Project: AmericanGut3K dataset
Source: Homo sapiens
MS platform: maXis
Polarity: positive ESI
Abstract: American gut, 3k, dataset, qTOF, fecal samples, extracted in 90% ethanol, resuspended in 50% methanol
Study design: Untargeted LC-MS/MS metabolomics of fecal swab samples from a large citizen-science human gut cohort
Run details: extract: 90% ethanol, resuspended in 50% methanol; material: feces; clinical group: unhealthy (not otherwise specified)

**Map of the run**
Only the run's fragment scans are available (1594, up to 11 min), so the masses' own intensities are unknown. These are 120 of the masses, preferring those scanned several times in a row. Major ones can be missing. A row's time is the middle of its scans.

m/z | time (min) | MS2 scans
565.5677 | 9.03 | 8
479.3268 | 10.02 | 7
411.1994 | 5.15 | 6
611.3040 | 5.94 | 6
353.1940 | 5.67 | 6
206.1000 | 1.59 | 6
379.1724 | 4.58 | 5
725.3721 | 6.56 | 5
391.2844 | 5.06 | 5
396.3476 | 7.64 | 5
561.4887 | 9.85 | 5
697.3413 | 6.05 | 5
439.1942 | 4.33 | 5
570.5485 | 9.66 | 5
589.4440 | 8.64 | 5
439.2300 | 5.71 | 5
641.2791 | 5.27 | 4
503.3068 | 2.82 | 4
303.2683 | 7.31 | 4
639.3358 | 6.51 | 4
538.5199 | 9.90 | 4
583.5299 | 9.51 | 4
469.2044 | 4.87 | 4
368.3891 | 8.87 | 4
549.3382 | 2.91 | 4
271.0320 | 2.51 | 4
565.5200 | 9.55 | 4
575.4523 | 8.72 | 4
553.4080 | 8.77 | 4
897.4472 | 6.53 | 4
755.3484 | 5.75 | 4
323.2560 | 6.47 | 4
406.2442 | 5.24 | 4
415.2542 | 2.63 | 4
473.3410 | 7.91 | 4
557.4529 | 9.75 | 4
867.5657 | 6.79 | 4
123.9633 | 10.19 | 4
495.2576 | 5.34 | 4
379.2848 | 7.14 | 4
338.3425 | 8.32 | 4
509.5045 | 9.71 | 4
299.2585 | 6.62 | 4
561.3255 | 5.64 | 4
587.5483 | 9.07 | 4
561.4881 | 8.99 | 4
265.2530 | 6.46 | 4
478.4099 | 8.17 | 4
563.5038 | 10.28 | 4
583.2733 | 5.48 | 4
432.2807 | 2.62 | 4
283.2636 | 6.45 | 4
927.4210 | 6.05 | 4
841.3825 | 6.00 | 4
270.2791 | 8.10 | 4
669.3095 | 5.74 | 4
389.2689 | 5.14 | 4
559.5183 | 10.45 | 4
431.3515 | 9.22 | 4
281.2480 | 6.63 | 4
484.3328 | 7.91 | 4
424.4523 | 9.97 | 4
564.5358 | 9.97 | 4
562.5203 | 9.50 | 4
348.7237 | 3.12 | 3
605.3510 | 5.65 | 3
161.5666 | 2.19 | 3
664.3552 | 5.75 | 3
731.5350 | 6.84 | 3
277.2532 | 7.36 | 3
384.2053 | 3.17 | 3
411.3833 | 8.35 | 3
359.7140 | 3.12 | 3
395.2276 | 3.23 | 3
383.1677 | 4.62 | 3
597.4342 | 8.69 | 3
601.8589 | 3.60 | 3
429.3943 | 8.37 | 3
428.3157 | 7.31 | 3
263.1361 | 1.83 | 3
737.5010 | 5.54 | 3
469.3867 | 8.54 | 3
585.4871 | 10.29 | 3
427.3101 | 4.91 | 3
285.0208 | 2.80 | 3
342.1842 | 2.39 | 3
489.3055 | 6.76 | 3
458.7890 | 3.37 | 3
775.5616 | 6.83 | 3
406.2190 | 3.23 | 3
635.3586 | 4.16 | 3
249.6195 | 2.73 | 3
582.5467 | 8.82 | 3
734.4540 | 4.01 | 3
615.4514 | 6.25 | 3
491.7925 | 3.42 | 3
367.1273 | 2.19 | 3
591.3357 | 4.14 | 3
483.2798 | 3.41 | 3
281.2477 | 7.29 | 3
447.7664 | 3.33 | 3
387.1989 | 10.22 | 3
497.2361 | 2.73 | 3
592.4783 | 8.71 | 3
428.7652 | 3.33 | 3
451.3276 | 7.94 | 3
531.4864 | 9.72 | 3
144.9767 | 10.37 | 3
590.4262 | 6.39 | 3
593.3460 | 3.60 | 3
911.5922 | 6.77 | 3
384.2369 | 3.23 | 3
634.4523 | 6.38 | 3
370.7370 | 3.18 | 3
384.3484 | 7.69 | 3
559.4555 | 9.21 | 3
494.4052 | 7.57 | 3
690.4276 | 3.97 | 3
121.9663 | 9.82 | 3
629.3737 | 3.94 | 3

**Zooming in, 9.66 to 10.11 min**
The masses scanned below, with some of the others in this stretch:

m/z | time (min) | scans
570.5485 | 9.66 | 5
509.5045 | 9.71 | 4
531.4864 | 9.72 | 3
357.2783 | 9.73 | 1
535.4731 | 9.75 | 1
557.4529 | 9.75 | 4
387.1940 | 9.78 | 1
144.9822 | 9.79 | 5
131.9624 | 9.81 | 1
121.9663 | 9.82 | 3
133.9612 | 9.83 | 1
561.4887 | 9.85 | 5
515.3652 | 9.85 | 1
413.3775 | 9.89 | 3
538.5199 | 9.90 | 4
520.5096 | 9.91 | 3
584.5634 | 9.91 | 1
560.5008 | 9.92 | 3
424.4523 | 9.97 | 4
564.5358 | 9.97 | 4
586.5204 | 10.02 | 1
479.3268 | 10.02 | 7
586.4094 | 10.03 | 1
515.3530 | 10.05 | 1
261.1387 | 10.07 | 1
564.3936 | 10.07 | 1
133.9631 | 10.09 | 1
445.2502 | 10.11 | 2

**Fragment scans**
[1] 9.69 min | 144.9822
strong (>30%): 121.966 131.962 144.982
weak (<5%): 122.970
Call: Reads as inorganic or metal-containing ion.

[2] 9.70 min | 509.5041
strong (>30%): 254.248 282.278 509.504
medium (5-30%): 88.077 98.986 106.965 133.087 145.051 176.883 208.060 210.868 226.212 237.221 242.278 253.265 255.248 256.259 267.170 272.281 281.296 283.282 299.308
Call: Ion formula probably C32H65N2O2+. A better scan would help confirm this.
Peak formulas, by exact mass:
509.504 = C32H65N2O2+ (precursor)
299.308 = C18H39N2O+
282.278 = C18H36NO+
281.296 = C18H37N2+
254.248 = C16H32NO+
253.265 = C16H33N2+
237.221 = C16H29O+
Possible structures for C32H64N2O2 [M+H]+ (probability):
N-[2-(tetradecanoylamino)ethyl]hexadecanamide, CCCCCCCCCCCCCCCC(=O)NCCNC(=O)CCCCCCCCCCCCC, p=9%
N-[4-(tetradecanoylamino)butyl]tetradecanamide, CCCCCCCCCCCCCC(=O)NCCCCNC(=O)CCCCCCCCCCCCC, p=3%
other, p=88%

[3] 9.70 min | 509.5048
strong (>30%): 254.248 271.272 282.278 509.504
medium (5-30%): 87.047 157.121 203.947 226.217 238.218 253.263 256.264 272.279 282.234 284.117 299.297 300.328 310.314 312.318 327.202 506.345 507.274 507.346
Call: Ion formula probably C32H65N2O2+. A better scan would help confirm this.
Peak formulas, by exact mass:
509.504 = C32H65N2O2+ (precursor)
300.328 = C19H42NO+
256.264 = C16H34NO+
254.248 = C16H32NO+
253.263 = C16H33N2+
238.218 = C15H28NO+
226.217 = C14H28NO+
Possible structures for C32H64N2O2 [M+H]+ (probability):
N-[2-(tetradecanoylamino)ethyl]hexadecanamide, CCCCCCCCCCCCCCCC(=O)NCCNC(=O)CCCCCCCCCCCCC, p=9%
N-[4-(tetradecanoylamino)butyl]tetradecanamide, CCCCCCCCCCCCCC(=O)NCCCCNC(=O)CCCCCCCCCCCCC, p=3%
other, p=88%

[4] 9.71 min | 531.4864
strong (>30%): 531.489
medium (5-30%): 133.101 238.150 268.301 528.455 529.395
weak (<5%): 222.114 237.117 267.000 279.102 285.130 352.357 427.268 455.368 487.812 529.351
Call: Ion formula probably C32H64N2NaO2+. Another ion of the same compound would help confirm this.

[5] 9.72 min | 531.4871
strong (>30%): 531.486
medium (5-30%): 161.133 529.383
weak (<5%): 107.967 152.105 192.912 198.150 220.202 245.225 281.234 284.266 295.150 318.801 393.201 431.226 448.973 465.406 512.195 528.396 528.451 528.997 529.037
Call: Ion formula probably C32H64N2NaO2+. Another ion of the same compound would help confirm this.

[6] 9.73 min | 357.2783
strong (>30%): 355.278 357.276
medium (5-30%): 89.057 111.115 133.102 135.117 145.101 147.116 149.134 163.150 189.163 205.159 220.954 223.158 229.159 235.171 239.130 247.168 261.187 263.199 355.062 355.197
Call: Low-mass fragments fit 145.101 C11H13+, 135.117 C10H15+.

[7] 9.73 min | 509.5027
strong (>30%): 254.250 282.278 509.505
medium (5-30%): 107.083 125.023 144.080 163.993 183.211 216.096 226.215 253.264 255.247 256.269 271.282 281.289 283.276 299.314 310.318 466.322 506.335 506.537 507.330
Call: Ion formula probably C32H65N2O2+. A better scan would help confirm this.
Peak formulas, by exact mass:
509.505 = C32H65N2O2+ (precursor)
283.276 = C17H35N2O+
282.278 = C18H36NO+
254.250 = C16H32NO+
253.264 = C16H33N2+
183.211 = C13H27+
Possible structures for C32H64N2O2 [M+H]+ (probability):
N-[2-(tetradecanoylamino)ethyl]hexadecanamide, CCCCCCCCCCCCCCCC(=O)NCCNC(=O)CCCCCCCCCCCCC, p=11%
N-[4-(tetradecanoylamino)butyl]tetradecanamide, CCCCCCCCCCCCCC(=O)NCCCCNC(=O)CCCCCCCCCCCCC, p=3%
other, p=86%

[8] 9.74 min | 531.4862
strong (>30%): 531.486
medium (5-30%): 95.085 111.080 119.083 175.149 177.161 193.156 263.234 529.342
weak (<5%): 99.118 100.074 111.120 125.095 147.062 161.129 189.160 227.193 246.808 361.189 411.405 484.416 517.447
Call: Composition C32H64N2NaO2+; not identified further. Another ion of the same compound would help confirm this.

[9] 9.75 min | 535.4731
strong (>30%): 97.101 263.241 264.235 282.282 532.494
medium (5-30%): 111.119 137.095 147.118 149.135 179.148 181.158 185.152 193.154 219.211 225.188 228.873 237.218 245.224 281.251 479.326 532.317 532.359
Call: Ion formula probably C34H63O4+. Some main peaks are unassigned, so the spectrum may be mixed.

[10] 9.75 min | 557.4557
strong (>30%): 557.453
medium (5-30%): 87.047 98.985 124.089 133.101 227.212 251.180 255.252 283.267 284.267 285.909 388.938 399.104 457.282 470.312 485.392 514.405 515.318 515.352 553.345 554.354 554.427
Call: Ion formula probably C34H62NaO4+. Another ion of the same compound would help confirm this.

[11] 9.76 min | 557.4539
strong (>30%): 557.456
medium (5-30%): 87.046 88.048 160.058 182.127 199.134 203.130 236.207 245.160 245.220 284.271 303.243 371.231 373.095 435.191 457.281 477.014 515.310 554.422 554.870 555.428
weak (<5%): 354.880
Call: Ion formula probably C34H62NaO4+. Another ion of the same compound would help confirm this.

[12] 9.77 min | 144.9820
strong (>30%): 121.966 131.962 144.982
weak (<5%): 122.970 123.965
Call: Reads as inorganic or metal-containing ion.

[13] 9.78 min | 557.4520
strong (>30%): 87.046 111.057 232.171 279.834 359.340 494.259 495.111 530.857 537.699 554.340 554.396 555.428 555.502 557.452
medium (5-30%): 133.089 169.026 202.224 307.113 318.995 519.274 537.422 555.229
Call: Ion formula probably C34H62NaO4+. Another ion of the same compound would help confirm this. Some main peaks are unassigned, so the spectrum may be mixed.

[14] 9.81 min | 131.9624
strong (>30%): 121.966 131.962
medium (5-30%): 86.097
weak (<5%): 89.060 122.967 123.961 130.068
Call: Reads as inorganic or metal-containing ion.

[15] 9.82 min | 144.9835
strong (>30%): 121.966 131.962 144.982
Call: Reads as inorganic or metal-containing ion.

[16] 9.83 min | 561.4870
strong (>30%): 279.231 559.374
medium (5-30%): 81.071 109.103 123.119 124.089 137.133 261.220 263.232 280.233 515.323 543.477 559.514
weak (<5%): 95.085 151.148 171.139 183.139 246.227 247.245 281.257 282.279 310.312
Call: Ion formula probably C36H65O4+. Class: Fatty Acyls.
Peak formulas, by exact mass:
543.477 = C36H63O3+
279.231 = C18H31O2+
261.220 = C18H29O+
171.139 = C10H19O2+
137.133 = C10H17+
95.085 = C7H11+
81.071 = C6H9+

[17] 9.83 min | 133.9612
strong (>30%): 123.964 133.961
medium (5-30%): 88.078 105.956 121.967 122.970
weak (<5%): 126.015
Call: Reads as inorganic or metal-containing ion. A better scan would help confirm this.

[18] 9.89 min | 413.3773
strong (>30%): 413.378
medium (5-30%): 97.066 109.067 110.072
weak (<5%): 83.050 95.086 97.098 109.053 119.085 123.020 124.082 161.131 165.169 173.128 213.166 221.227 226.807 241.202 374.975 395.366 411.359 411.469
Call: Composition C29H49O+; not identified further.

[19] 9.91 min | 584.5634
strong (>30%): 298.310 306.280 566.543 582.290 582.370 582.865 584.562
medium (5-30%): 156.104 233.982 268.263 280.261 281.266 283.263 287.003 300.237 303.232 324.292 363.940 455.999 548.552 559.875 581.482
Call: Composition C36H74NO4+; not identified further. A better scan would help confirm this.

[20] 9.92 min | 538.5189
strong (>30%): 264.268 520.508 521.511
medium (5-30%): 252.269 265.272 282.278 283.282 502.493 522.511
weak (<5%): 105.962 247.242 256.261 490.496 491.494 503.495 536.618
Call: Level 3: Cer 18:1;O2/16:0 | C34H67NO3 | [M+H]+.
Peak formulas, by exact mass:
520.508 = C34H66NO2+
282.278 = C18H36NO+
264.268 = C18H34N+
252.269 = C17H34N+

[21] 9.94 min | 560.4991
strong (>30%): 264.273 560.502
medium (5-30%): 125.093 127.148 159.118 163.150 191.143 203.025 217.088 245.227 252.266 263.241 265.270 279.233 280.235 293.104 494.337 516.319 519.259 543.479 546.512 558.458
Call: Appears at about the same time as scan 20, and the two masses fit one molecule, C34H67NO3, as [M+H]+ there and [M+Na]+ here. So this ion is probably C34H67NNaO3+.

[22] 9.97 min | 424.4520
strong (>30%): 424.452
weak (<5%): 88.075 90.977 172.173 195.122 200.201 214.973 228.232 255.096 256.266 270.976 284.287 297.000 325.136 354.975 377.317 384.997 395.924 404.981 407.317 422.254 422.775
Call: Ion formula probably C28H58NO+. A better scan would help confirm this.

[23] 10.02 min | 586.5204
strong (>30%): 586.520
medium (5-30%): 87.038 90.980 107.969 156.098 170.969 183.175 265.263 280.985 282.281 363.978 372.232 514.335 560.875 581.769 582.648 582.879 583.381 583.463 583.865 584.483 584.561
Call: Ion formula probably C38H68NO3+. A better scan would help confirm this.

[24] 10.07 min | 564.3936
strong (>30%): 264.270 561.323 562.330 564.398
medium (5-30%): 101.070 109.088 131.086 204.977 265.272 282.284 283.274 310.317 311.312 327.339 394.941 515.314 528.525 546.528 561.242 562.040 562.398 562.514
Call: Low-mass fragments fit 131.086 C10H11+, 101.070 C4H9N2O+.

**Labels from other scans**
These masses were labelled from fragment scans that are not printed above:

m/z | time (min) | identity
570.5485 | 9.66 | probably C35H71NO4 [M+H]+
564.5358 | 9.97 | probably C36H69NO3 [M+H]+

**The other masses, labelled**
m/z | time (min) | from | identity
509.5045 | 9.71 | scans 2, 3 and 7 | tentatively C32H65N2O2+
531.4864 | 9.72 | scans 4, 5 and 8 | tentatively C32H64N2NaO2+
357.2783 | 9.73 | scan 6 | unknown
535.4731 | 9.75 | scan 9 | tentatively C34H63O4+ (the spectrum may be mixed)
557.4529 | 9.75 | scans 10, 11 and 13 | tentatively C34H62NaO4+
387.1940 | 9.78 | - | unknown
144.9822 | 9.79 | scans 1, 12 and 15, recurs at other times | probably an inorganic or metal-containing ion (perhaps background, or a peak's tail)
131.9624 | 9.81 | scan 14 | probably an inorganic or metal-containing ion
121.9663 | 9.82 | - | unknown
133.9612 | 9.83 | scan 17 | probably an inorganic or metal-containing ion
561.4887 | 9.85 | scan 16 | tentatively C36H65O4+
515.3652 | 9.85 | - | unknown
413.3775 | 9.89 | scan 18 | probably C29H49O+
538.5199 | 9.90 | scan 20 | Cer 18:1;O2/16:0, C34H67NO3 [M+H]+
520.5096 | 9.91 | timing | probably [M+H-H2O]+ of the molecule that gives 538.5199 (Cer 18:1;O2/16:0)
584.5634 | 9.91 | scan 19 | probably C36H74NO4+
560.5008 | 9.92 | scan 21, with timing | probably [M+Na]+ of the molecule that gives 538.5199 (Cer 18:1;O2/16:0)
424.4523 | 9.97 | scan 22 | tentatively C28H58NO+
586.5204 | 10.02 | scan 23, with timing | tentatively C38H68NO3+, though it may just be [M+Na]+ of the molecule that gives 564.5358 (C36H69NO3)
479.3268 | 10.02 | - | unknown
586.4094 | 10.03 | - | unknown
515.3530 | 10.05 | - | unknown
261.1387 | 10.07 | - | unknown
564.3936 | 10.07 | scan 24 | unknown
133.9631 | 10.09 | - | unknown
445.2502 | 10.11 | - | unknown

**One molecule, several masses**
- At 9.90 min, 3 masses probably come from one molecule, Cer 18:1;O2/16:0 (C34H67NO3): 538.5199 [M+H]+, 560.5008 [M+Na]+ and 520.5096 [M+H-H2O]+.